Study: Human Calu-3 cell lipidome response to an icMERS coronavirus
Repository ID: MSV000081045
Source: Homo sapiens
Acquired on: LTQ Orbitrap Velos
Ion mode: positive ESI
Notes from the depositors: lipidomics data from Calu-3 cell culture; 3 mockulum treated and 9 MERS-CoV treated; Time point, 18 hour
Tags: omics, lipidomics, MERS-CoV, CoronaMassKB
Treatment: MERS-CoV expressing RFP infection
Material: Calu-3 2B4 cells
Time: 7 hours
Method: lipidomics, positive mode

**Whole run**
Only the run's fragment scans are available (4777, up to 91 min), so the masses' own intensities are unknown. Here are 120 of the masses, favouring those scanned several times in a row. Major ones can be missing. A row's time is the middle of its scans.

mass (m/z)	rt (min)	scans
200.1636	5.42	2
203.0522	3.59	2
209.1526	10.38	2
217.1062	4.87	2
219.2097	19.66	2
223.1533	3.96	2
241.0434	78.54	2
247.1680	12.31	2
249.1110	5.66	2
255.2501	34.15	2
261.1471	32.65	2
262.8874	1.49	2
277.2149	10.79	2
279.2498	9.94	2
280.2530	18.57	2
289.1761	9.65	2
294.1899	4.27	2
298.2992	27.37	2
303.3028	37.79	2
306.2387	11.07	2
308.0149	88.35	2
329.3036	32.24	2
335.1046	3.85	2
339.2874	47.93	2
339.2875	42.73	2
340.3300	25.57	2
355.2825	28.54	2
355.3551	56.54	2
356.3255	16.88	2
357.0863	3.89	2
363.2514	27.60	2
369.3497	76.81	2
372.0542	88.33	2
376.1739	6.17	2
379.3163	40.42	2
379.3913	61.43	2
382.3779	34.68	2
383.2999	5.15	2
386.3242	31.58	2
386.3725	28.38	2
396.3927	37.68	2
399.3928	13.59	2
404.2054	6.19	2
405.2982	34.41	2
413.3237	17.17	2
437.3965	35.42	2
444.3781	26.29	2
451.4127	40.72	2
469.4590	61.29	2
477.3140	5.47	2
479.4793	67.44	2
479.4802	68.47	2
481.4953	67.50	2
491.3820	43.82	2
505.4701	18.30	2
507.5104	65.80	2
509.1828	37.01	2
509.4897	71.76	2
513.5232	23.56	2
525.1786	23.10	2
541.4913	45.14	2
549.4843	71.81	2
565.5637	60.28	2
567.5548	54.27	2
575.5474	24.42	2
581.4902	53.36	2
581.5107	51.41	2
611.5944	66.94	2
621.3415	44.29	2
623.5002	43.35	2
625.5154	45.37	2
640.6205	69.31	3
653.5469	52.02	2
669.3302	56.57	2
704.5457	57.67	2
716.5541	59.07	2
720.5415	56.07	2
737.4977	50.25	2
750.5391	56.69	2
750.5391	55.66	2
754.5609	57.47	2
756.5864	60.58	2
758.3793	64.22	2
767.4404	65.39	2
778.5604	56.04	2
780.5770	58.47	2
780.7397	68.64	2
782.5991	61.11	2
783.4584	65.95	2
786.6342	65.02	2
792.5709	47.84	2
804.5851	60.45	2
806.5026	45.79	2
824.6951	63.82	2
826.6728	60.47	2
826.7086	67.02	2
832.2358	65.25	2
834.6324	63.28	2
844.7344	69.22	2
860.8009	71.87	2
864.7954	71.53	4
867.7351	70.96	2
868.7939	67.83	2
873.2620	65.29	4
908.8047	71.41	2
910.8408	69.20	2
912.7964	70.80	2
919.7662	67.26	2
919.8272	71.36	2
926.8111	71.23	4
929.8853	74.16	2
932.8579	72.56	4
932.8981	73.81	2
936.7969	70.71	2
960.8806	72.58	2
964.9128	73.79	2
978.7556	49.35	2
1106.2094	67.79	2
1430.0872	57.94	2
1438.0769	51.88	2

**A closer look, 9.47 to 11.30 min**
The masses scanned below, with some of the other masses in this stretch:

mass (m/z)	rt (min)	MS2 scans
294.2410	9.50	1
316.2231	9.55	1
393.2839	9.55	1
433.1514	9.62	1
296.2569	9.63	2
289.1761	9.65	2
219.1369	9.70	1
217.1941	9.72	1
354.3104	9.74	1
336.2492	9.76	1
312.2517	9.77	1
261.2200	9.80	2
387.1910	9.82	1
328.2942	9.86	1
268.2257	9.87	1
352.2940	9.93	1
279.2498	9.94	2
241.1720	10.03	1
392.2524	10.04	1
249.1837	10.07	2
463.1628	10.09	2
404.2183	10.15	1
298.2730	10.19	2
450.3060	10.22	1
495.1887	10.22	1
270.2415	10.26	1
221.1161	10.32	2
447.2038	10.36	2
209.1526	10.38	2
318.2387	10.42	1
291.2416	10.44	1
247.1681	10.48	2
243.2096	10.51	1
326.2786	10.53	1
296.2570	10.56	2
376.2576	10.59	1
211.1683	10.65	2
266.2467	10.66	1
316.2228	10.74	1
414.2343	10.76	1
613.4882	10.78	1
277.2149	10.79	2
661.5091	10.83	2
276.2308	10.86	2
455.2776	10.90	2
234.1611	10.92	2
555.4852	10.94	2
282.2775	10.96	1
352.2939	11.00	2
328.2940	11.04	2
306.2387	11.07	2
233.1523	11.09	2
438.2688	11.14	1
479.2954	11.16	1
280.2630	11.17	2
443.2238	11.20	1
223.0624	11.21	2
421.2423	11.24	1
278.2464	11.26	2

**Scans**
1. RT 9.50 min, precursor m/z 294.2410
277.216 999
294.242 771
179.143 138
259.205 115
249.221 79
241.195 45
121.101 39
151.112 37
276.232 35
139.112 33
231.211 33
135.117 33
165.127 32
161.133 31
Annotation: The ion is C18H32NO2+. Estimated probability 1.00.
Annotated peaks: 294.242 C18H32NO2+ precursor | 277.216 C18H29O2+ (loss of NH3) | 259.205 C18H27O+ (loss of H2O + NH3) | 249.221 C17H29O+ (loss of CH3NO) | 241.195 C18H25+ (loss of 2 H2O + NH3) | 179.143 C12H19O+

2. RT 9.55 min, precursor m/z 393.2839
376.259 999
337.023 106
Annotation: The ion is C21H37N4O3+. Estimated probability 0.99.
Annotated peaks: 376.259 C21H34N3O3+ (loss of NH3)

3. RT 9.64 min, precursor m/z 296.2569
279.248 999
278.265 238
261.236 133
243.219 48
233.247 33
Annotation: The ion is C18H34NO2+. A better scan would help confirm this. Much of the strong signal is not assigned to this ion.

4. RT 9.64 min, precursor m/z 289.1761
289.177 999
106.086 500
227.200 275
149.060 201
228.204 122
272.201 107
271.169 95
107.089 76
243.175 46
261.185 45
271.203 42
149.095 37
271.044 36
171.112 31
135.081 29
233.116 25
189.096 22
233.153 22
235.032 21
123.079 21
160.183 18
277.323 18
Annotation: By mass alone: 171.112 C8H15N2O2+, 135.081 C9H11O+, 106.086 C4H12NO2+.

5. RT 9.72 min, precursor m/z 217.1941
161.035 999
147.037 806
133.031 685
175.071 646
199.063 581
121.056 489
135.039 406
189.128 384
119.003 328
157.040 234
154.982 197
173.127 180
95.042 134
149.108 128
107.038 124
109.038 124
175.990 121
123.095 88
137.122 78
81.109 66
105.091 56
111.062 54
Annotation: The ion is C16H25+. A better scan would help confirm this. Much of the strong signal is not assigned to this ion.

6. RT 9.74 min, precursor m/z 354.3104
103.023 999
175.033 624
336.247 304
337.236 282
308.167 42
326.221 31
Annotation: Likely siloxane background ion. A better scan would help confirm this. Estimated probability 0.92.

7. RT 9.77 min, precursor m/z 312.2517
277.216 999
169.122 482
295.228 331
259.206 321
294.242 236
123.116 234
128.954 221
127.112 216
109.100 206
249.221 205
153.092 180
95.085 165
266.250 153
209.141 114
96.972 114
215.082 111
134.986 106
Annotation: The ion is C18H34NO3+. Estimated probability 0.99.
Annotated peaks: 295.228 C18H31O3+ (loss of NH3) | 294.242 C18H32NO2+ (loss of H2O) | 277.216 C18H29O2+ (loss of H2O + NH3) | 259.206 C18H27O+ (loss of 2 H2O + NH3) | 249.221 C17H29O+ (loss of CH5NO2) | 209.141 C12H19NO2+• | 169.122 C10H17O2+ | 127.112 C8H15O+ | 123.116 C9H15+ | 109.100 C8H13+ | 95.085 C7H11+

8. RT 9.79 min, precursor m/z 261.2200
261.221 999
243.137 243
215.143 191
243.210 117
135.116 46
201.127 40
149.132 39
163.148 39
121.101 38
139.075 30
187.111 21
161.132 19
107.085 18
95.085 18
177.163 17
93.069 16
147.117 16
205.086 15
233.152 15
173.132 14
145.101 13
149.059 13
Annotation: The ion is C18H29O+.

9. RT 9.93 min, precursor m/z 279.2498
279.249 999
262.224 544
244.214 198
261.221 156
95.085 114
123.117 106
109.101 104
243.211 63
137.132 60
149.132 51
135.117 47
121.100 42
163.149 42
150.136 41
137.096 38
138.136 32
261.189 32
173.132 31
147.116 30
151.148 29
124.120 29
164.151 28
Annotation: The ion is C18H32NO+. What was isolated is the M+1 isotope of that ion.

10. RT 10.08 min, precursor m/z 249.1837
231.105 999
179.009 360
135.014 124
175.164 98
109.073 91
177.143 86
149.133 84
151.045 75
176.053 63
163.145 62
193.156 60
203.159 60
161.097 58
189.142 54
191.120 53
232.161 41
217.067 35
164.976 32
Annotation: The ion is C16H25O2+. A better scan would help confirm this. Much of the strong signal is not assigned to this ion.

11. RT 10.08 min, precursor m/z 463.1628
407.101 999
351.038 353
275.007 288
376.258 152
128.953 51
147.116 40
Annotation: Formula candidates: C17H33N2NaO7PS+ 0.09.

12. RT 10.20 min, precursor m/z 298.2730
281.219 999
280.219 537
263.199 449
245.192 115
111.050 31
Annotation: The ion is C18H36NO2+. A better scan would help confirm this. Much of the strong signal is not assigned to this ion.

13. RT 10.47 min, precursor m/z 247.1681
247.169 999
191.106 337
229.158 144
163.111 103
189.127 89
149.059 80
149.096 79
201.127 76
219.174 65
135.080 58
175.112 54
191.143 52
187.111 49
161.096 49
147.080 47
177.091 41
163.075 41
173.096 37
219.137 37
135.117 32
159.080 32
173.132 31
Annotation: The ion is C16H23O2+. Estimated probability 1.00.
Annotated peaks: 247.169 C16H23O2+ precursor | 229.158 C16H21O+ (loss of H2O) | 219.174 C15H23O+ (loss of CO) | 219.137 C14H19O2+ (loss of C2H4) | 201.127 C14H17O+ (loss of C2H6O) | 191.143 C13H19O+ (loss of C3H4O) | 191.106 C12H15O2+ (loss of C4H8) | 189.127 C13H17O+ (loss of C3H6O) | 187.111 C13H15O+ (loss of C3H8O) | 177.091 C11H13O2+ (loss of C5H10) | 175.112 C12H15O+ (loss of C4H8O) | 173.132 C13H17+ (loss of C3H6O2) | 173.096 C12H13O+ (loss of C4H10O) | 163.111 C11H15O+ (loss of C5H8O) | 163.075 C10H11O2+ (loss of C6H12) | 161.096 C11H13O+ (loss of C5H10O) | 159.080 C11H11O+ (loss of C5H12O) | 149.096 C10H13O+ (loss of C6H10O) | 149.059 C9H9O2+ (loss of C7H14) | 147.080 C10H11O+ | 135.117 C10H15+ | 135.080 C9H11O+

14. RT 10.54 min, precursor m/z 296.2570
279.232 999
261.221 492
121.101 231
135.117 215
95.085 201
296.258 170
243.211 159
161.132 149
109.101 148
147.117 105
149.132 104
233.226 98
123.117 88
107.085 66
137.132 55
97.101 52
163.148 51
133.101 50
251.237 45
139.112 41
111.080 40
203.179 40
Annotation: The ion is C18H34NO2+. Estimated probability 1.00.
Annotated peaks: 296.258 C18H34NO2+ precursor | 279.232 C18H31O2+ (loss of NH3) | 261.221 C18H29O+ (loss of H2O + NH3) | 251.237 C17H31O+ (loss of CH3NO) | 243.211 C18H27+ (loss of 2 H2O + NH3) | 233.226 C17H29+ (loss of CH5NO2) | 163.148 C12H19+ | 161.132 C12H17+ | 149.132 C11H17+ | 147.117 C11H15+ | 139.112 C9H15O+ | 137.132 C10H17+ | 135.117 C10H15+ | 133.101 C10H13+ | 123.117 C9H15+ | 121.101 C9H13+ | 109.101 C8H13+ | 107.085 C8H11+ | 97.101 C7H13+ | 95.085 C7H11+

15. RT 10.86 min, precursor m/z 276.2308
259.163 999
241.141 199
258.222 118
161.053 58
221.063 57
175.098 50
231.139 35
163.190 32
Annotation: The ion is C18H30NO+. A better scan would help confirm this. Much of the strong signal is not assigned to this ion.

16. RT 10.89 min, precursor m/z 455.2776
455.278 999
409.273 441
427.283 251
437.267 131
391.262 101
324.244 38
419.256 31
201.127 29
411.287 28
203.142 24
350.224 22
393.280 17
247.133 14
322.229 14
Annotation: Tentative composition C28H39O5+. Estimated probability 0.76.
Annotated peaks: 455.278 C28H39O5+ precursor | 437.267 C28H37O4+ (loss of H2O) | 427.283 C27H39O4+ (loss of CO) | 419.256 C28H35O3+ (loss of 2 H2O) | 411.287 C27H39O3+ (loss of CO2) | 409.273 C27H37O3+ (loss of CH2O2) | 391.262 C27H35O2+ (loss of CH2O2 + H2O) | 203.142 C14H19O+ | 201.127 C14H17O+

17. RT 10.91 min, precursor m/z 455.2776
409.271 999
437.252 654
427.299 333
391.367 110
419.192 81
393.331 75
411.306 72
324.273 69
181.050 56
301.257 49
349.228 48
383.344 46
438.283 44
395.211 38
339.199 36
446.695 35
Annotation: Tentative composition C28H39O5+. Much of the strong signal is not assigned to this ion.

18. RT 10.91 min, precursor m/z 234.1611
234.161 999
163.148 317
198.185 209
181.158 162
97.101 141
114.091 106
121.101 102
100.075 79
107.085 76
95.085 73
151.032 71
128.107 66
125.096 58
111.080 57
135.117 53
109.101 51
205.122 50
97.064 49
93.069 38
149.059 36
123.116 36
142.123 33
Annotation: Tentative composition C12H25ClNO+. A better scan would help confirm this. Estimated probability 0.75.
Annotated peaks: 234.161 C12H25ClNO+ precursor | 198.185 C12H24NO+ (loss of HCl) | 142.123 C8H16NO+ (loss of C4H9Cl) | 128.107 C7H14NO+ | 125.096 C8H13O+ | 123.116 C9H15+ | 121.101 C9H13+ | 114.091 C6H12NO+ | 111.080 C7H11O+ | 109.101 C8H13+ | 107.085 C8H11+ | 100.075 C5H10NO+ | 97.101 C7H13+ | 97.064 C6H9O+ | 95.085 C7H11+ | 93.069 C7H9+

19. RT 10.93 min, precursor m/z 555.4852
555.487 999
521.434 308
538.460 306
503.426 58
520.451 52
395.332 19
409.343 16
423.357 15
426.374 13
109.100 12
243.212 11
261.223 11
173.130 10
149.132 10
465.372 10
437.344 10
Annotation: Tentative composition C36H63N2O2+. This ion alone may not settle the call.

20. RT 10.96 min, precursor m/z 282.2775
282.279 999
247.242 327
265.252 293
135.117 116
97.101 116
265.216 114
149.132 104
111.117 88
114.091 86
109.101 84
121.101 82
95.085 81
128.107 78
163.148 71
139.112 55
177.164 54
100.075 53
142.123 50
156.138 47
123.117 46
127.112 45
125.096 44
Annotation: C18H35NO, seen as [M+H]+: FA 18:1 amide.
Annotated peaks: 282.279 C18H36NO+ precursor | 265.252 C18H33O+ (loss of NH3) | 247.242 C18H31+ (loss of H2O + NH3) | 156.138 C9H18NO+ | 149.132 C11H17+ | 142.123 C8H16NO+ | 139.112 C9H15O+ | 135.117 C10H15+ | 128.107 C7H14NO+ | 125.096 C8H13O+ | 123.117 C9H15+ | 121.101 C9H13+ | 114.091 C6H12NO+ | 111.117 C8H15+ | 109.101 C8H13+ | 100.075 C5H10NO+ | 97.101 C7H13+ | 95.085 C7H11+

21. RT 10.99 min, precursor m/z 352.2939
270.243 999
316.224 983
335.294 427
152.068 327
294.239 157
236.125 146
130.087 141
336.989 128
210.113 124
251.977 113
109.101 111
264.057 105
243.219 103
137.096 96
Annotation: Tentative composition C20H38N3O2+. A better scan would help confirm this.

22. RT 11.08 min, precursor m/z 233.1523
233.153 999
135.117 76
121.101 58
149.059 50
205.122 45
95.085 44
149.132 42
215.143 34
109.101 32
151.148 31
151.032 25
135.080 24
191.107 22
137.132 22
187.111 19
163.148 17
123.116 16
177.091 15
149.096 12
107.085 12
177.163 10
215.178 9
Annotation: The ion is C15H21O2+. Estimated probability 0.99.
Annotated peaks: 233.153 C15H21O2+ precursor | 215.143 C15H19O+ (loss of H2O) | 205.122 C13H17O2+ (loss of C2H4) | 191.107 C12H15O2+ (loss of C3H6) | 187.111 C13H15O+ (loss of C2H6O) | 177.163 C13H21+ (loss of C2O2) | 177.091 C11H13O2+ (loss of C4H8) | 163.148 C12H19+ (loss of C3H2O2) | 151.148 C11H19+ (loss of C4H2O2) | 149.132 C11H17+ (loss of C4H4O2) | 149.096 C10H13O+ (loss of C5H8O) | 149.059 C9H9O2+ (loss of C6H12) | 137.132 C10H17+ (loss of C5H4O2) | 135.117 C10H15+ (loss of C5H6O2) | 135.080 C9H11O+ (loss of C6H10O) | 123.116 C9H15+ | 121.101 C9H13+ | 109.101 C8H13+ | 107.085 C8H11+ | 95.085 C7H11+

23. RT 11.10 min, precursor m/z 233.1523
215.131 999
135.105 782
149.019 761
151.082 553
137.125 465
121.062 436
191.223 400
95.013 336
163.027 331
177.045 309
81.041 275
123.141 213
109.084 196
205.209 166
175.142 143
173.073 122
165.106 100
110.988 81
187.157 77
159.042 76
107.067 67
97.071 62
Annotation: The ion is C15H21O2+. A better scan would help confirm this. Much of the strong signal is not assigned to this ion.

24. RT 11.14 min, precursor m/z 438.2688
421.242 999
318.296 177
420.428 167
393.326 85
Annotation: Formula candidates: C20H40NO9+ 0.16.

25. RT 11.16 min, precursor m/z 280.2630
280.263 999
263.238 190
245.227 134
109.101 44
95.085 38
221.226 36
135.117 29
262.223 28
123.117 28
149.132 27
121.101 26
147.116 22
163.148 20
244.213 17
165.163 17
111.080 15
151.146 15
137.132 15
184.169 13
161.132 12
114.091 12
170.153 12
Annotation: Tentative composition C18H34NO+. Estimated probability 0.82.
Annotated peaks: 280.263 C18H34NO+ precursor | 245.227 C18H29+ (loss of H2O + NH3) | 221.226 C16H29+ (loss of C2H5NO) | 184.169 C11H22NO+ (loss of C7H12) | 165.163 C12H21+ | 163.148 C12H19+ | 149.132 C11H17+ | 147.116 C11H15+ | 137.132 C10H17+ | 135.117 C10H15+ | 123.117 C9H15+ | 121.101 C9H13+ | 114.091 C6H12NO+ | 111.080 C7H11O+ | 109.101 C8H13+ | 95.085 C7H11+

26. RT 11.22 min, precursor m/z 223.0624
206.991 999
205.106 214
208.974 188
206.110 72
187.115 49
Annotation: Likely siloxane background ion. A better scan would help confirm this. Estimated probability 0.93.

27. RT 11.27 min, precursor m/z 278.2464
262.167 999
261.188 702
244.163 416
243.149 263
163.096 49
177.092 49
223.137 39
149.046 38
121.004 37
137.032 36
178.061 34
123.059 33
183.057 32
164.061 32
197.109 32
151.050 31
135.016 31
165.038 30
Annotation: The ion is C18H32NO+. A better scan would help confirm this. Much of the strong signal is not assigned to this ion.

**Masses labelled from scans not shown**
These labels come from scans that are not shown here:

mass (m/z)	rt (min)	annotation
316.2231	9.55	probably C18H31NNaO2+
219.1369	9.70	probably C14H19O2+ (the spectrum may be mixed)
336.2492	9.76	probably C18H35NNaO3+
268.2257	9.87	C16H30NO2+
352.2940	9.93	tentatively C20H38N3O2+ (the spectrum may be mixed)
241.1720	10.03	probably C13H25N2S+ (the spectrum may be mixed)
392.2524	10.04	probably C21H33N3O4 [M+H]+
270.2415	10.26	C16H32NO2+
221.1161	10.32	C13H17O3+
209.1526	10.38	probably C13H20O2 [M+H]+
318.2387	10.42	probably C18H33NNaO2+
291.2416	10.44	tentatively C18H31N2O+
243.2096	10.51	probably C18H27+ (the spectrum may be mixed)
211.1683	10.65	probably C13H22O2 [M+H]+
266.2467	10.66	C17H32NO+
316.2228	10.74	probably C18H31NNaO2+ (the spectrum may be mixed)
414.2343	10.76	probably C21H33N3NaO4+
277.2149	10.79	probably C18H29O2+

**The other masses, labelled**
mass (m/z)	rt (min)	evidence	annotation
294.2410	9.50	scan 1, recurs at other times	C18H32NO2+ (perhaps background, or a peak's tail)
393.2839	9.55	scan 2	C21H37N4O3+
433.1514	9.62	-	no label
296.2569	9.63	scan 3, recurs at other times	probably C18H34NO2+ (the spectrum may be mixed) (perhaps background, or a peak's tail)
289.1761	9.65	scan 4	no label
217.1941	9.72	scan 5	probably C16H25+ (the spectrum may be mixed)
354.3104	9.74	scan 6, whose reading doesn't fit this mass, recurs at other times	no label (perhaps background, or a peak's tail)
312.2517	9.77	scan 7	C18H34NO3+
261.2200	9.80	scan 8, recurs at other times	probably C18H29O+ (perhaps background, or a peak's tail)
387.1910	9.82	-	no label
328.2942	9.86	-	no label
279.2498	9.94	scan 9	perhaps an isotope peak of C18H32NO+
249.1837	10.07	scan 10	probably C16H25O2+ (the spectrum may be mixed)
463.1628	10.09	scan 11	no label
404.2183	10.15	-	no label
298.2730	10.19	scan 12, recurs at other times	probably C18H36NO2+ (the spectrum may be mixed) (perhaps background, or a peak's tail)
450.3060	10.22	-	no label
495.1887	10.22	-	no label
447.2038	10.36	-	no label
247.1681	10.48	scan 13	C16H23O2+
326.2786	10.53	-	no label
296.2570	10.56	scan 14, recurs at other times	C18H34NO2+ (perhaps background, or a peak's tail)
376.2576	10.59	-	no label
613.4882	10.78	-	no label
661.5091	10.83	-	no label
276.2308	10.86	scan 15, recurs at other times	probably C18H30NO+ (the spectrum may be mixed) (perhaps background, or a peak's tail)
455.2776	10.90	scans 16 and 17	tentatively C28H39O5+
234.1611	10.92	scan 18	tentatively C12H25ClNO+
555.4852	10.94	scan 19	tentatively C36H63N2O2+
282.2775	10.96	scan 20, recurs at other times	putatively FA 18:1 amide, C18H35NO [M+H]+, usually a lab contaminant (perhaps background, or a peak's tail)
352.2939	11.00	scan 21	tentatively C20H38N3O2+
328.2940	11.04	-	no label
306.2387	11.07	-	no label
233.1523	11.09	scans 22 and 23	C15H21O2+
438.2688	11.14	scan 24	no label
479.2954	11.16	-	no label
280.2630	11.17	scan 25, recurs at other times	tentatively C18H34NO+ (perhaps background, or a peak's tail)
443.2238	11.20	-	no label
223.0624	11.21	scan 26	probably a siloxane background ion
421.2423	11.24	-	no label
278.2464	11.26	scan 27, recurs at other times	probably C18H32NO+ (the spectrum may be mixed) (perhaps background, or a peak's tail)